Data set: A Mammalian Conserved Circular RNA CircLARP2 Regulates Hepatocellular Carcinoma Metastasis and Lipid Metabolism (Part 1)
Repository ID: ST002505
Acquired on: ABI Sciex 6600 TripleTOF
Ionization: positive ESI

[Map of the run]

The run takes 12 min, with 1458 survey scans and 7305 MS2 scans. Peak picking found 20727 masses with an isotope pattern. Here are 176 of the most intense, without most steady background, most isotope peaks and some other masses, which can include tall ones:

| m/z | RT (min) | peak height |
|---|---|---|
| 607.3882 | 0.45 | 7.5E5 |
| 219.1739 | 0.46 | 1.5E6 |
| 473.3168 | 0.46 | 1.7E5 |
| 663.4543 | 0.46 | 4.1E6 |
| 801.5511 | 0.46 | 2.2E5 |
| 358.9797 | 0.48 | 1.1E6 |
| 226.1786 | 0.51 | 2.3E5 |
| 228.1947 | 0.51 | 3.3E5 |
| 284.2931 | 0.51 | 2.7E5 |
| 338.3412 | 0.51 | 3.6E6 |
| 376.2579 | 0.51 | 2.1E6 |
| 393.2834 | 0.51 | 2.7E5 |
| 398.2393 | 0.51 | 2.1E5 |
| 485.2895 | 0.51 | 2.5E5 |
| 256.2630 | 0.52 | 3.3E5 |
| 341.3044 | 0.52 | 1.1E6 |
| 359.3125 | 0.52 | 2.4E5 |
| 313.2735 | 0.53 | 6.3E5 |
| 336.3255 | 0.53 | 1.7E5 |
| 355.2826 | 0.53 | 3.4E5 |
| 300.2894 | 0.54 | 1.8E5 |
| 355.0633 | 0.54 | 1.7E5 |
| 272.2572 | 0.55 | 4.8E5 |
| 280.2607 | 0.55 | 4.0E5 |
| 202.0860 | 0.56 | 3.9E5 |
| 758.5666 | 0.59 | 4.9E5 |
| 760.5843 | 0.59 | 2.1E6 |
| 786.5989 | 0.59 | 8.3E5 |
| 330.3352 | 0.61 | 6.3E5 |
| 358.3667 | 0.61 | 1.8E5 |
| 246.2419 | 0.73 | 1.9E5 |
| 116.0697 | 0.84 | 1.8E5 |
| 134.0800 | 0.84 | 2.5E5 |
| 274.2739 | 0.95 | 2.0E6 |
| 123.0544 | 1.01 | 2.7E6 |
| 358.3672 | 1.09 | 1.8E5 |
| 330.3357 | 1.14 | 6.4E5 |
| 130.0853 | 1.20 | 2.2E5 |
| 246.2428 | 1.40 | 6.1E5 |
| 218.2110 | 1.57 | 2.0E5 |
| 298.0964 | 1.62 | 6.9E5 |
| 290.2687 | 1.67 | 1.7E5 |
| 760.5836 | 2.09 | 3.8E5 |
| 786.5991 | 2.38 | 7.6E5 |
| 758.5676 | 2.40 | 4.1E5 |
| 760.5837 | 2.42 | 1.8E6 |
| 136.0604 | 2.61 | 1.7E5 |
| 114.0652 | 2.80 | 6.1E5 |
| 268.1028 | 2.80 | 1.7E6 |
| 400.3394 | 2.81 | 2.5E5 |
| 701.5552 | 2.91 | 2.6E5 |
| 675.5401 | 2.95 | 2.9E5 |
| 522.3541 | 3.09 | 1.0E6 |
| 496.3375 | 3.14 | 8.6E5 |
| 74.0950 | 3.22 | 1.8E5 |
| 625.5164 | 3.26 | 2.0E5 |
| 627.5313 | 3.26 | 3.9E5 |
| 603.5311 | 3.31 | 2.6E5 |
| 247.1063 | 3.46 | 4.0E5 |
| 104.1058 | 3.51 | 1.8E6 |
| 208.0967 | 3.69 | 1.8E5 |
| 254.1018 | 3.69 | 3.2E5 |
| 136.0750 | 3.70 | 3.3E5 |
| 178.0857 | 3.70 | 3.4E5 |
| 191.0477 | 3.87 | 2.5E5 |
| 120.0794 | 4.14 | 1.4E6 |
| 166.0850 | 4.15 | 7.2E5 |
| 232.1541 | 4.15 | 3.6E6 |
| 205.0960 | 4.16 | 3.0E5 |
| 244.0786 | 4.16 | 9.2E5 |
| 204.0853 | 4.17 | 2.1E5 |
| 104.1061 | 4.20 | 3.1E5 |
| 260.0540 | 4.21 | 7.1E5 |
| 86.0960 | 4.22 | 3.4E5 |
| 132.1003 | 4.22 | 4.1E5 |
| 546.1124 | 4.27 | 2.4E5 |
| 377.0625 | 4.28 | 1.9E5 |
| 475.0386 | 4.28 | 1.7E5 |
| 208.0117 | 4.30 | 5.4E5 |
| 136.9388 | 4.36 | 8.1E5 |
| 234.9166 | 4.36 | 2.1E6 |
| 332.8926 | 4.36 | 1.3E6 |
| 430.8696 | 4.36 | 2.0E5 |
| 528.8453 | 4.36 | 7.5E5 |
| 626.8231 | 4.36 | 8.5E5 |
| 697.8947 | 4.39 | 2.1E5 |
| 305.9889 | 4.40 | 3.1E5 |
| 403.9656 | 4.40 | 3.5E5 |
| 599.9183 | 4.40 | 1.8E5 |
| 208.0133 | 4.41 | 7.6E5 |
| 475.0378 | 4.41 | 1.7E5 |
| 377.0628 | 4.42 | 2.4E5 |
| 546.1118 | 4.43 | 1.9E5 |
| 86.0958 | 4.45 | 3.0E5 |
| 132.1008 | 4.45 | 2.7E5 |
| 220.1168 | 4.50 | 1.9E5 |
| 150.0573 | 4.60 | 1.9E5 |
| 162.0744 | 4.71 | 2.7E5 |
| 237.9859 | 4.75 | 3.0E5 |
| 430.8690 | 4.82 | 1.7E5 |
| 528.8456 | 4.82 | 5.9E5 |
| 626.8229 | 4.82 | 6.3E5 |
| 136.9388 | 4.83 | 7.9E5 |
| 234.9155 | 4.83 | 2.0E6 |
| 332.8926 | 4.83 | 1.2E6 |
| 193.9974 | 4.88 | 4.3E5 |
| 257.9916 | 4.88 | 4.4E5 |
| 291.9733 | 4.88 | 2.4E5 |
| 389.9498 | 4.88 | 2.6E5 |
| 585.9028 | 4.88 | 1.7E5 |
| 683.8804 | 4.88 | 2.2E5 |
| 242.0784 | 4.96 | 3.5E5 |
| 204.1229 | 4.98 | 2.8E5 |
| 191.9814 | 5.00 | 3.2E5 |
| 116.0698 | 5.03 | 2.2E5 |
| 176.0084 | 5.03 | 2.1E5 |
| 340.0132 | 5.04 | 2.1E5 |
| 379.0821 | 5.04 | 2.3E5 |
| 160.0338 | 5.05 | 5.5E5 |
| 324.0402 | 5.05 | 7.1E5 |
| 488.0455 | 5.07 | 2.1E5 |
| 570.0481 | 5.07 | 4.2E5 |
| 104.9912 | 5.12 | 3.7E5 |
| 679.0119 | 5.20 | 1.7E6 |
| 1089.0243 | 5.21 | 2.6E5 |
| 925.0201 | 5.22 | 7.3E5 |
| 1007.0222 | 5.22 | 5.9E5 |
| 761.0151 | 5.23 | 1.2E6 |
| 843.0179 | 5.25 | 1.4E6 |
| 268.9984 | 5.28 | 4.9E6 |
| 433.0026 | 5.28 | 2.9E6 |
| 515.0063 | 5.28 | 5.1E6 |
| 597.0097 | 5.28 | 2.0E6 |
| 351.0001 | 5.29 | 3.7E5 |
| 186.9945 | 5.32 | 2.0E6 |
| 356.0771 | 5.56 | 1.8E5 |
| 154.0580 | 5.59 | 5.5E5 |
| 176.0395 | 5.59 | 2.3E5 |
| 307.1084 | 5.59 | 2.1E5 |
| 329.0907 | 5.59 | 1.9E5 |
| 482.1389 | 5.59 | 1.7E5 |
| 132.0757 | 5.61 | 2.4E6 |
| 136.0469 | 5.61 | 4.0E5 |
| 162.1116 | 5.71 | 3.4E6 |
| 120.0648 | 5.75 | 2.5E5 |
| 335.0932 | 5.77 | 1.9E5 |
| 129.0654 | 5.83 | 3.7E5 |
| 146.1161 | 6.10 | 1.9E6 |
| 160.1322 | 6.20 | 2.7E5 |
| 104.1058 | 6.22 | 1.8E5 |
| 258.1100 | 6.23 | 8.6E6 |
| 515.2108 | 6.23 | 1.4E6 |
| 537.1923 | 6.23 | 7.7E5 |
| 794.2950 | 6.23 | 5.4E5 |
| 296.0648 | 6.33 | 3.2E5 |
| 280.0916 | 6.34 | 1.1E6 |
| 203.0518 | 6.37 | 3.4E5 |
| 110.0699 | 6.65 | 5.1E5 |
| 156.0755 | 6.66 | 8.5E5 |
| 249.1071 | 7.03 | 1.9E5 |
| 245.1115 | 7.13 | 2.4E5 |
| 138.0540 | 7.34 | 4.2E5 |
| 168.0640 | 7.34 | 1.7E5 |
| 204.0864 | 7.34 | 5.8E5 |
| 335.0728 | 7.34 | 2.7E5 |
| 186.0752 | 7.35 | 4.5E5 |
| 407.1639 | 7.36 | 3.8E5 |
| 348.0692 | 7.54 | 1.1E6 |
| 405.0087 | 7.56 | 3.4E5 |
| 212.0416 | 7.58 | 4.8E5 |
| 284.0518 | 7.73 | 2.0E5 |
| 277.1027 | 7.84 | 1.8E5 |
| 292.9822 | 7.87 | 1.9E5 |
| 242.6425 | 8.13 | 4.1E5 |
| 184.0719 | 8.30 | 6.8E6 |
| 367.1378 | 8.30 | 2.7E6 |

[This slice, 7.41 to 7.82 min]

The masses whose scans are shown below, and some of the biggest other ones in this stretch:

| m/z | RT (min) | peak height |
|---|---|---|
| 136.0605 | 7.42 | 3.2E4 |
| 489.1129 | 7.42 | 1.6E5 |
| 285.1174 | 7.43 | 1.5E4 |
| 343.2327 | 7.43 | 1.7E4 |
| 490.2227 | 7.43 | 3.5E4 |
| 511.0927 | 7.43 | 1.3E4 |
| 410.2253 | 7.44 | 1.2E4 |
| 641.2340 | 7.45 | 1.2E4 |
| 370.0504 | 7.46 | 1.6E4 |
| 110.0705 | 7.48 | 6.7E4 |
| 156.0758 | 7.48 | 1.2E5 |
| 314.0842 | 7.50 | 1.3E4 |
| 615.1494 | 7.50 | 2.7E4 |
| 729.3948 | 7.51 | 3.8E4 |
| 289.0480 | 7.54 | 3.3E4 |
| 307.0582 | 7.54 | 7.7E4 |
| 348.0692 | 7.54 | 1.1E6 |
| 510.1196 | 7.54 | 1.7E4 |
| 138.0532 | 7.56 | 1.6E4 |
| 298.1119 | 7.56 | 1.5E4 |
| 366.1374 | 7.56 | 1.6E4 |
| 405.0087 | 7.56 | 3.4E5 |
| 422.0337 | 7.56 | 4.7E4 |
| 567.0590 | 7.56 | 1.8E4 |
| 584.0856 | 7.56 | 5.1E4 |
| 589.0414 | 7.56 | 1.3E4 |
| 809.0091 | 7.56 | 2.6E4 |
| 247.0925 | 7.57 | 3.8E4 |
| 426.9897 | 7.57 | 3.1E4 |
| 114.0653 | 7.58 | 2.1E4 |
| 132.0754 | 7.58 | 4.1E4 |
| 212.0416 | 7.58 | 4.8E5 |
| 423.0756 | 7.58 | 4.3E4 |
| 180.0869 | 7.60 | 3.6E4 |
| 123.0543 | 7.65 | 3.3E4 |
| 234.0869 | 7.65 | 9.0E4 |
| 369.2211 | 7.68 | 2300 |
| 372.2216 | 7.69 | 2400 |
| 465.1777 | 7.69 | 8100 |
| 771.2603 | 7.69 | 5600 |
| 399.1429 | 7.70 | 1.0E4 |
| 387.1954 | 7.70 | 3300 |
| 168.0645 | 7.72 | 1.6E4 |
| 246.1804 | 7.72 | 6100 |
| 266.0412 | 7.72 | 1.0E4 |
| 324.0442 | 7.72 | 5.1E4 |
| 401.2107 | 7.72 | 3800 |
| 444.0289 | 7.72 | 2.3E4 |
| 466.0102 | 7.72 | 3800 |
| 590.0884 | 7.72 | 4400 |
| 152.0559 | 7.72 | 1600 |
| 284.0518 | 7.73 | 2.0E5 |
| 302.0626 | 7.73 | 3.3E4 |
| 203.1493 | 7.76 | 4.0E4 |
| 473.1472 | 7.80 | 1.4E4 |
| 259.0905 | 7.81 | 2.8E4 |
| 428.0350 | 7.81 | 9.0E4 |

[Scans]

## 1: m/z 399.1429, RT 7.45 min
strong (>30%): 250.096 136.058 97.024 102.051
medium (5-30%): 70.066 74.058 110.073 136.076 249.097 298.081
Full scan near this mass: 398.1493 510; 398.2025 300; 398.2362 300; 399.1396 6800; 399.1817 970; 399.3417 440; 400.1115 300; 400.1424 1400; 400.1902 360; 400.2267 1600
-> C15H22N6O5S, [M+H]+: S-adenosyl-L-methionine or an isomer (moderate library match). C[S+](CCC(N)C(=O)[O-])CC1OC(n2cnc3c(N)ncnc32)C(O)C1O.
Peaks: 250.096: C7H16N5O3S+

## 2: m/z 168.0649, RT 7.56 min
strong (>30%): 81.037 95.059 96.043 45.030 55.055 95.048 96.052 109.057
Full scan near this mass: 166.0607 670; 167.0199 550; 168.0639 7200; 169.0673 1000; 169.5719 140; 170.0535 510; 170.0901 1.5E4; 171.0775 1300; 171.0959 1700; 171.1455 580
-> Composition C8H10NO3+; not identified further. This ion alone may not settle the call. Much of the strong signal is not assigned to this ion.

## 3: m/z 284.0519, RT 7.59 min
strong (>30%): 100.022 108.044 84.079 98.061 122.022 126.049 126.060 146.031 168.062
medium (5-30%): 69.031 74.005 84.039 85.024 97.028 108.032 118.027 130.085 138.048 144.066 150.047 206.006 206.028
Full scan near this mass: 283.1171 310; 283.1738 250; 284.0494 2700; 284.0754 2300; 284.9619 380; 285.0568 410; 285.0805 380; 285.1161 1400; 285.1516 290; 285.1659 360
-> Composition C8H15NO8P+; not identified further. This scan alone may not settle the call. The spectrum may be mixed.

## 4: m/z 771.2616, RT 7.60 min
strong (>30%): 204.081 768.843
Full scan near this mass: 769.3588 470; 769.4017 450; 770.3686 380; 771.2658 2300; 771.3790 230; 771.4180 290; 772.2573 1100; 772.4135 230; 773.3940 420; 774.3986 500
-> [M+Na]+ of C28H48N2O21; a weak lead is Glycan Man2a, CC(=O)NC1C(O)OC(CO)C(OC2OC(CO)C(OC3OC(COC4OC(CO)C(O)C(O)C4O)C(O)C(O)C3O)C(O)C2NC(C)=O)C1O or something close to it. This ion alone may not settle the call.
Peaks: 204.081: C15H10N+

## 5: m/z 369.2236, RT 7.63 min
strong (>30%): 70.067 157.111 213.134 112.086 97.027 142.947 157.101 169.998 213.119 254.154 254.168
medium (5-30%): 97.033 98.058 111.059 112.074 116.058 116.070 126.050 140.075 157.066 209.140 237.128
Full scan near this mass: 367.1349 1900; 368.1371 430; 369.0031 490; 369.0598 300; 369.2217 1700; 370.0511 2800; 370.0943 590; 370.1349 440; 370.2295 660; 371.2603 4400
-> Low-mass fragments fit 157.101 C12H13+, 116.070 C5H10NO2+. No confident formula. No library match.

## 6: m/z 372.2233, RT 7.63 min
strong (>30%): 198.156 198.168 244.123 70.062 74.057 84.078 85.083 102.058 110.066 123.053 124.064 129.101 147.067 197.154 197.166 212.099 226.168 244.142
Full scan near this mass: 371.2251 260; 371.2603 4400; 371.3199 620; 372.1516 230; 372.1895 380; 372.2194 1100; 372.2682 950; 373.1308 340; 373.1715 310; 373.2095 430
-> Ion formula probably C16H30N5O5+. The call may need more than this one scan.

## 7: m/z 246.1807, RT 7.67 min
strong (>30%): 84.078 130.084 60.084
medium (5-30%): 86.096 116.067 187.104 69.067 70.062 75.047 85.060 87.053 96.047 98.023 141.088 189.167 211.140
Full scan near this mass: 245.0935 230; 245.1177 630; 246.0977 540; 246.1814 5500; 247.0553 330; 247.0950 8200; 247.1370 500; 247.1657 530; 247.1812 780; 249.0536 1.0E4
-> Composition C11H24N3O3+; not identified further. This scan alone may not settle the call.

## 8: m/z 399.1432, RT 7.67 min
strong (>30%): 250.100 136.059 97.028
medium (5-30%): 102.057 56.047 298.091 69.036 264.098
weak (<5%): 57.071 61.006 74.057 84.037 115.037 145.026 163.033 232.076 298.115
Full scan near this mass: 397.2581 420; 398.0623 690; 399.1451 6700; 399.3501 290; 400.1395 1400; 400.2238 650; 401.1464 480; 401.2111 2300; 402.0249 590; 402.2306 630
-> Composition C15H23N6O5S+; not identified further. Class: 5'-deoxyribonucleosides.
Peaks: 97.028: C5H5O2+; 250.100: C12H16N3OS+; 264.098: C12H14N3O4+; 298.091: C14H12N5O3+

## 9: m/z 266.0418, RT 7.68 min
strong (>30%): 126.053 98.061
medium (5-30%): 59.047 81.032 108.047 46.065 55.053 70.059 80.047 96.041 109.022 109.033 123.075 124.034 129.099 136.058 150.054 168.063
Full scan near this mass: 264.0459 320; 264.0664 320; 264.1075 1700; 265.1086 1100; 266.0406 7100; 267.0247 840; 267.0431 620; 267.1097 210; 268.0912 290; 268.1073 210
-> Ion formula probably C8H13NO7P+. This scan alone may not settle the call.
Peaks: 46.065: C2H8N+; 55.053: C4H7+; 98.061: C5H8NO+; 126.053: C6H8NO2+

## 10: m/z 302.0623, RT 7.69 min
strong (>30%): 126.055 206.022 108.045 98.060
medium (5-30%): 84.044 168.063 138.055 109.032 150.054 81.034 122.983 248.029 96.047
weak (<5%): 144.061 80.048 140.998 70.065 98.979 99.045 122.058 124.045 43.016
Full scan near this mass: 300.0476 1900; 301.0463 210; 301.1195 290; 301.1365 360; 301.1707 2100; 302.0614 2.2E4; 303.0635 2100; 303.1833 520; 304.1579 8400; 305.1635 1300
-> [M+H]+ of C8H16NO9P, probably N-Acetyl-D-Glucosamine 6-Phosphate, CC(=O)NC1C(O)OC(COP(=O)(O)O)C(O)C1O. Class: Organooxygen compounds.
Peaks: 80.048: C5H6N+; 81.034: C5H5O+; 84.044: C4H6NO+; 98.060: C5H8NO+; 108.045: C6H6NO+; 122.983: C2H4O4P+; 126.055: C6H8NO2+; 138.055: C7H8NO2+; 150.054: C8H8NO2+; 206.022: C6H9NO5P+
Chance of each structure for C8H16NO9P [M+H]+: 72% N-Acetyl-D-Glucosamine 6-Phosphate, CC(=O)NC1C(O)OC(COP(=O)(O)O)C(O)C1O; 3% CC(=O)NC(C=O)C(O)C(O)C(O)COP(=O)(O)O; 25% not listed

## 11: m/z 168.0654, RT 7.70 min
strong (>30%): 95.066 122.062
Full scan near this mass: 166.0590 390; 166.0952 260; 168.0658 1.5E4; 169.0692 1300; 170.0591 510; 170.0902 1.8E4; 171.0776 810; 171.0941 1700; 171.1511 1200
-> Ion formula probably C8H10NO3+. Possibly formed in the source.

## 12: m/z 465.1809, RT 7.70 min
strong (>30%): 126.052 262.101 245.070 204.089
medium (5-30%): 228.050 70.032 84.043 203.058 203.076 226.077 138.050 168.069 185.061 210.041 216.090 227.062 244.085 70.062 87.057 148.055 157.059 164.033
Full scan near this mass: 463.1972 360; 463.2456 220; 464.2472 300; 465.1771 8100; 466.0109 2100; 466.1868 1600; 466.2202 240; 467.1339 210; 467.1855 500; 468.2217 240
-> Ion formula probably C17H29N4O11+. This scan alone may not settle the call.
Peaks: 203.076: C6H11N4O4+; 227.062: C4H11N4O7+; 228.050: C9H10NO6+; 244.085: C16H10N3+; 245.070: C16H9N2O+; 262.101: C9H16N3O6+
Chance of each structure for C17H28N4O11 [M+H]+: 7% CC(=O)NC1C(OCCn2c(=O)n(CCO)c(=O)n(CCO)c2=O)OC(CO)C(O)C1O; 4% CC(=O)NC1C(NC(=O)CC(N)C(=O)NC(CCC(=O)O)C(=O)O)OC(CO)C(O)C1O (in silico); 89% not listed

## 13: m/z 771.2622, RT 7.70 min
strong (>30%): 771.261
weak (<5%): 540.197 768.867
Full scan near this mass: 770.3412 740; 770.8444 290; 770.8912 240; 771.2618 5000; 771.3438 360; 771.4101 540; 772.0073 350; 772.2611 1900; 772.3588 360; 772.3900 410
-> Ion formula probably C28H48N2NaO21+. This ion alone may not settle the call.

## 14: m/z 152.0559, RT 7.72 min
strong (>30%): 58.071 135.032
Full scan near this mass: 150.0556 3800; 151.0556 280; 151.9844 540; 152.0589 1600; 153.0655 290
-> Ion formula probably C4H10NO5+. Possibly formed in the source. Much of the strong signal is not assigned to this ion.

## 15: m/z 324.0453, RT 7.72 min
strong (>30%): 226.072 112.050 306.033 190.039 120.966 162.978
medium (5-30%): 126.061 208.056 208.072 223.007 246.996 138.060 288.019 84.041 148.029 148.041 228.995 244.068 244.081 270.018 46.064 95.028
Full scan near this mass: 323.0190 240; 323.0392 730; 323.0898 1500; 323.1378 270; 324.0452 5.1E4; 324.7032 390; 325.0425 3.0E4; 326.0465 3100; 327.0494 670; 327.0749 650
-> Comes out with scan 10, and together they fit one molecule, C8H16NO9P, as [M+H]+ there and [M+Na]+ here. So this ion is probably C8H16NNaO9P+.
Peaks: 46.064: C2H8N+; 84.041: C2H7NNaO+; 244.081: C8H15NNaO6+ (loss of HPO3); 246.996: C6H9NaO7P+ (loss of C2H7NO2); 306.033: C8H14NNaO8P+ (loss of H2O)
Chance of each structure for C8H16NO9P [M+Na]+: 26% N-Acetyl-D-Glucosamine 6-Phosphate, CC(=O)NC1C(O)OC(COP(=O)(O)O)C(O)C1O; 7% N-Acetyl-glucosamine 1-phosphate, CC(=O)NC1C(OP(=O)(O)O)OC(CO)C(O)C1O; 67% not listed

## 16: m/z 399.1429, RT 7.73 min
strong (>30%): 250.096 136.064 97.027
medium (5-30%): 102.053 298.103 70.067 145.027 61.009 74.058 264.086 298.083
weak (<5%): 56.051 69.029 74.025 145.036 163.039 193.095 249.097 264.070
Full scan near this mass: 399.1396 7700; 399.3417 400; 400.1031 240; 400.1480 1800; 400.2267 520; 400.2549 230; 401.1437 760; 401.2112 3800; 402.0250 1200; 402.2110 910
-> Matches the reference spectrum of S-adenosyl-L-methionine. Formula C15H23N6O5S, ion [M]+, structure C[S+](CCC(N)C(=O)O)CC1OC(n2cnc3c(N)ncnc32)C(O)C1O.
Peaks: 61.009: C2H5S+; 145.027: C9H5O2+; 250.096: C7H16N5O3S+

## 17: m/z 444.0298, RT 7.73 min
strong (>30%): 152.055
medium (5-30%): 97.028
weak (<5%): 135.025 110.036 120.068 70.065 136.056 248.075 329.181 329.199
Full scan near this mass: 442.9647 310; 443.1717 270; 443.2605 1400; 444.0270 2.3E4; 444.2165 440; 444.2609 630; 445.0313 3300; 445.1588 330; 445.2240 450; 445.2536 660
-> [M+H]+ of C10H15N5O11P2, probably Guanosine diphosphate, Nc1nc(=O)c2ncn(C3OC(COP(=O)(O)OP(=O)(O)O)C(O)C3O)c2[nH]1.
Peaks: 97.028: C5H5O2+
Chance of each structure for C10H15N5O11P2 [M+H]+: 74% Guanosine diphosphate, Nc1nc(=O)c2ncn(C3OC(COP(=O)(O)OP(=O)(O)O)C(O)C3O)c2[nH]1; 26% not listed

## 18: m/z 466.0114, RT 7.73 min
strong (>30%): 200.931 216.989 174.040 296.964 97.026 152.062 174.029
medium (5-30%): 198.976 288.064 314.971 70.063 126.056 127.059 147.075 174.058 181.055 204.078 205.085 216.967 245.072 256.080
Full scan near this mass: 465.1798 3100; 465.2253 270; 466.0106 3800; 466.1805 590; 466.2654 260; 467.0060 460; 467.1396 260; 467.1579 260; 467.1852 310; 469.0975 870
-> Comes out with scan 17, and together they fit one molecule, C10H15N5O11P2, as [M+H]+ there and [M+Na]+ here. That would make the ion C10H15N5NaO11P2+.
Peaks: 97.026: C3H6NaO2+; 204.078: C8H15NO3P+

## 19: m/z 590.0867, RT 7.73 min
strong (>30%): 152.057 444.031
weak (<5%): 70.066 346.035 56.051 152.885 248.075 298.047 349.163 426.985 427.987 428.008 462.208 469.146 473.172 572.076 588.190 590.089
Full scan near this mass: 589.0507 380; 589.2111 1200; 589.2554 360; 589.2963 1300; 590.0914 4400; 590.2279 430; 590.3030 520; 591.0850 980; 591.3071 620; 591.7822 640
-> [M+H]+ of C16H25N5O15P2; a weak lead is GDP-L-fucose, CC1OC(OP(=O)(O)OP(=O)(O)OCC2OC(n3cnc4c(=O)[nH]c(N)nc43)C(O)C2O)C(O)C(O)C1O or something close to it.
Peaks: 70.066: C4H8N+; 444.031: C10H16N5O11P2+; 590.089: C16H26N5O15P2+ precursor

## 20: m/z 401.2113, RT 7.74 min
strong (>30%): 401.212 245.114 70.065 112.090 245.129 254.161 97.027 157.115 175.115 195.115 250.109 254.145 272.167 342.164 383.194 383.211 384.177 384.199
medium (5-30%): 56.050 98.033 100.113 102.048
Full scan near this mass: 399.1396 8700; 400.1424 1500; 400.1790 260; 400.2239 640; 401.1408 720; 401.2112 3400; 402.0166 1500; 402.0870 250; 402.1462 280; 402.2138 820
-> Mass differences fit C5H7NO3 to 272.167. Low-mass fragments fit 100.113 C6H14N+, 70.065 C4H8N+, 56.050 C3H6N+. Possible markers: 70.065 (proline immonium). No confident formula. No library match.

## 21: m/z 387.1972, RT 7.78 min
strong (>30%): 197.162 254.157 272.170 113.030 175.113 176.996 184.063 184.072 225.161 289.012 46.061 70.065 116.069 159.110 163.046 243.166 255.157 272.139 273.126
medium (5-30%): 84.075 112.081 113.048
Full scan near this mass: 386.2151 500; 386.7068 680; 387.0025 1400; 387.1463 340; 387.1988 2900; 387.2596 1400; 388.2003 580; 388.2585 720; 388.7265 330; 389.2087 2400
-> Mass differences fit C5H8O4 to 255.157. Low-mass fragments fit 116.069 C5H10NO2+, 70.065 C4H8N+. Possible markers: 70.065 (proline immonium). No confident formula. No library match. The spectrum may be mixed.

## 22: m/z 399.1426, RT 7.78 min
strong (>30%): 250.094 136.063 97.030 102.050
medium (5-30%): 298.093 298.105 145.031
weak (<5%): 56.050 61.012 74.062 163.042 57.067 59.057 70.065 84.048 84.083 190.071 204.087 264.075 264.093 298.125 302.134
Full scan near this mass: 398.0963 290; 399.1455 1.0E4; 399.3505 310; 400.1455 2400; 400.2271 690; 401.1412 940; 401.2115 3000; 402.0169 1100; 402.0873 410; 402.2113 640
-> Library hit: S-adenosyl-L-methionine; C15H23N6O5S; [M]+; C[S+](CCC(N)C(=O)O)CC1OC(n2cnc3c(N)ncnc32)C(O)C1O.
Peaks: 56.050: C3H6N+; 145.031: C6H9O2S+; 163.042: C6H11O3S+; 250.094: C10H12N5O3+ (*CC1OC(n2cnc3c(N)ncnc32)C(O)C1O); 298.093: C14H12N5O3+

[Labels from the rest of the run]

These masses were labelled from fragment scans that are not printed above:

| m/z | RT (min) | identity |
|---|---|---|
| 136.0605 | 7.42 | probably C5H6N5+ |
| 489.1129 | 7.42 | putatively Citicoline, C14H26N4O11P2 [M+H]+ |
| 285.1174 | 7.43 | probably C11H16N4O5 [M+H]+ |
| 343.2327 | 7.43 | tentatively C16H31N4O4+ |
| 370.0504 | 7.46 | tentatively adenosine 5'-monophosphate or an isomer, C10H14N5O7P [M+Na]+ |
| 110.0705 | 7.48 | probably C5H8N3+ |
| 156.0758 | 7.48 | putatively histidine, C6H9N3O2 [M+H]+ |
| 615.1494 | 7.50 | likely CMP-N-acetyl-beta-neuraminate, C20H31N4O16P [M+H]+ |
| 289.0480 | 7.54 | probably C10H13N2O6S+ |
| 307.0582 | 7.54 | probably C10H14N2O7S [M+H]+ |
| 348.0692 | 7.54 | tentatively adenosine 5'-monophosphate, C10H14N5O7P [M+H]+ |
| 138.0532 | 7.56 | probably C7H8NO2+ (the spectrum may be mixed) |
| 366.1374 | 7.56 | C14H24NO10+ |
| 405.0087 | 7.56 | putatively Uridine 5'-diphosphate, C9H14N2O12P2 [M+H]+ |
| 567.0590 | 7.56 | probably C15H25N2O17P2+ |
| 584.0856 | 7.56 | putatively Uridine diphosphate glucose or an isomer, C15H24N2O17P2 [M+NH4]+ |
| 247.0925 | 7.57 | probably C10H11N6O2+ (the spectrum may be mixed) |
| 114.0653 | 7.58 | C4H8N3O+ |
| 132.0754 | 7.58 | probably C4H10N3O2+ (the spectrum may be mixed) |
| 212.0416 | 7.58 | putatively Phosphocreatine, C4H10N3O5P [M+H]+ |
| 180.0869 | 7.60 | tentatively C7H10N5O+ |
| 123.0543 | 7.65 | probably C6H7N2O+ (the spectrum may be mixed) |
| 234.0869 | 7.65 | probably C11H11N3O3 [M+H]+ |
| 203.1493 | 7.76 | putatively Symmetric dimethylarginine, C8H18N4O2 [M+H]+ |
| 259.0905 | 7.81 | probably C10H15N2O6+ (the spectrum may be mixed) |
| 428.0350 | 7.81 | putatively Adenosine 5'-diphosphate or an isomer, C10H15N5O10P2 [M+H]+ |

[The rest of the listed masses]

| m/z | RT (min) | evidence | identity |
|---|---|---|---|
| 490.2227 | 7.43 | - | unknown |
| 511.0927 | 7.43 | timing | probably [M+Na]+ of the molecule that gives 489.1129 (putatively Citicoline) |
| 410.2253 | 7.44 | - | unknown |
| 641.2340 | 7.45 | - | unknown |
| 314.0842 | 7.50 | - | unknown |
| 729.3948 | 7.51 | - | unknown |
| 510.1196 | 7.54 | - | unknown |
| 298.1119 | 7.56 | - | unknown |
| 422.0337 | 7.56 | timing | probably [M+NH4]+ of the molecule that gives 405.0087 (putatively Uridine 5'-diphosphate) |
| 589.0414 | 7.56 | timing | probably [M+Na]+ of the molecule that gives 584.0856 (putatively Uridine diphosphate glucose or an isomer) |
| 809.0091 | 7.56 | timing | probably [2M+H]+ of the molecule that gives 405.0087 (putatively Uridine 5'-diphosphate) |
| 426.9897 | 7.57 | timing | probably [M+Na]+ of the molecule that gives 405.0087 (putatively Uridine 5'-diphosphate) |
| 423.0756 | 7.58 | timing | probably [2M+H]+ of the molecule that gives 212.0416 (putatively Phosphocreatine) |
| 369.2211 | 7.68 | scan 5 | unknown |
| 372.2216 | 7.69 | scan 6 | tentatively C16H30N5O5+ |
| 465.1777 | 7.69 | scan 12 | tentatively C17H29N4O11+ |
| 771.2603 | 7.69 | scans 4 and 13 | tentatively Glycan Man2a or an isomer, C28H48N2O21 [M+Na]+ |
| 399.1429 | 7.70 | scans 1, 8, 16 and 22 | putatively S-adenosyl-L-methionine, C15H23N6O5S [M]+ |
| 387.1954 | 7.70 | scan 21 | unknown |
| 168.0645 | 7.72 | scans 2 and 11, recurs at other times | probably C8H10NO3+ (the spectrum may be mixed) (perhaps background, or a peak's tail) |
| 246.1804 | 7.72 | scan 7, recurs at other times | probably C11H24N3O3+ (perhaps background, or a peak's tail) |
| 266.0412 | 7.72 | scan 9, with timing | probably [M+H-2H2O]+ of the molecule that gives 302.0626 (likely N-Acetyl-D-Glucosamine 6-Phosphate) |
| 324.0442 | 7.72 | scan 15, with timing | probably [M+Na]+ of the molecule that gives 302.0626 (likely N-Acetyl-D-Glucosamine 6-Phosphate) |
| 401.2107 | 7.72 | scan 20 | unknown |
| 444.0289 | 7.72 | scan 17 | likely Guanosine diphosphate, C10H15N5O11P2 [M+H]+ |
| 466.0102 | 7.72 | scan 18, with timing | probably [M+Na]+ of the molecule that gives 444.0289 (likely Guanosine diphosphate) |
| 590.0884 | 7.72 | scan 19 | tentatively GDP-L-fucose or an isomer, C16H25N5O15P2 [M+H]+ |
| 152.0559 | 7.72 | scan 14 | tentatively C4H10NO5+ (the spectrum may be mixed) |
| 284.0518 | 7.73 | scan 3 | probably C8H15NO8P+ (the spectrum may be mixed) |
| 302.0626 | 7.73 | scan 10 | likely N-Acetyl-D-Glucosamine 6-Phosphate, C8H16NO9P [M+H]+ |
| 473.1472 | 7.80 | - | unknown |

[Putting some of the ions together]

- At 7.42 min, 2 masses probably come from one molecule, putatively Citicoline (C14H26N4O11P2): 489.1129 [M+H]+ and 511.0927 [M+Na]+.
- At 7.56 min, 4 masses probably come from one molecule, putatively Uridine 5'-diphosphate (C9H14N2O12P2): 405.0087 [M+H]+, 426.9897 [M+Na]+, 422.0337 [M+NH4]+ and 809.0091 [2M+H]+.
- At 7.56 min, 2 masses probably come from one molecule, putatively Uridine diphosphate glucose or an isomer (C15H24N2O17P2): 584.0856 [M+NH4]+ and 589.0414 [M+Na]+.
- At 7.58 min, 2 masses probably come from one molecule, putatively Phosphocreatine (C4H10N3O5P): 212.0416 [M+H]+ and 423.0756 [2M+H]+.
- At 7.72 min, 2 masses probably come from one molecule, likely Guanosine diphosphate (C10H15N5O11P2): 444.0289 [M+H]+ and 466.0102 [M+Na]+.
- At 7.73 min, 3 masses probably come from one molecule, likely N-Acetyl-D-Glucosamine 6-Phosphate (C8H16NO9P): 302.0626 [M+H]+, 324.0442 [M+Na]+ and 266.0412 [M+H-2H2O]+.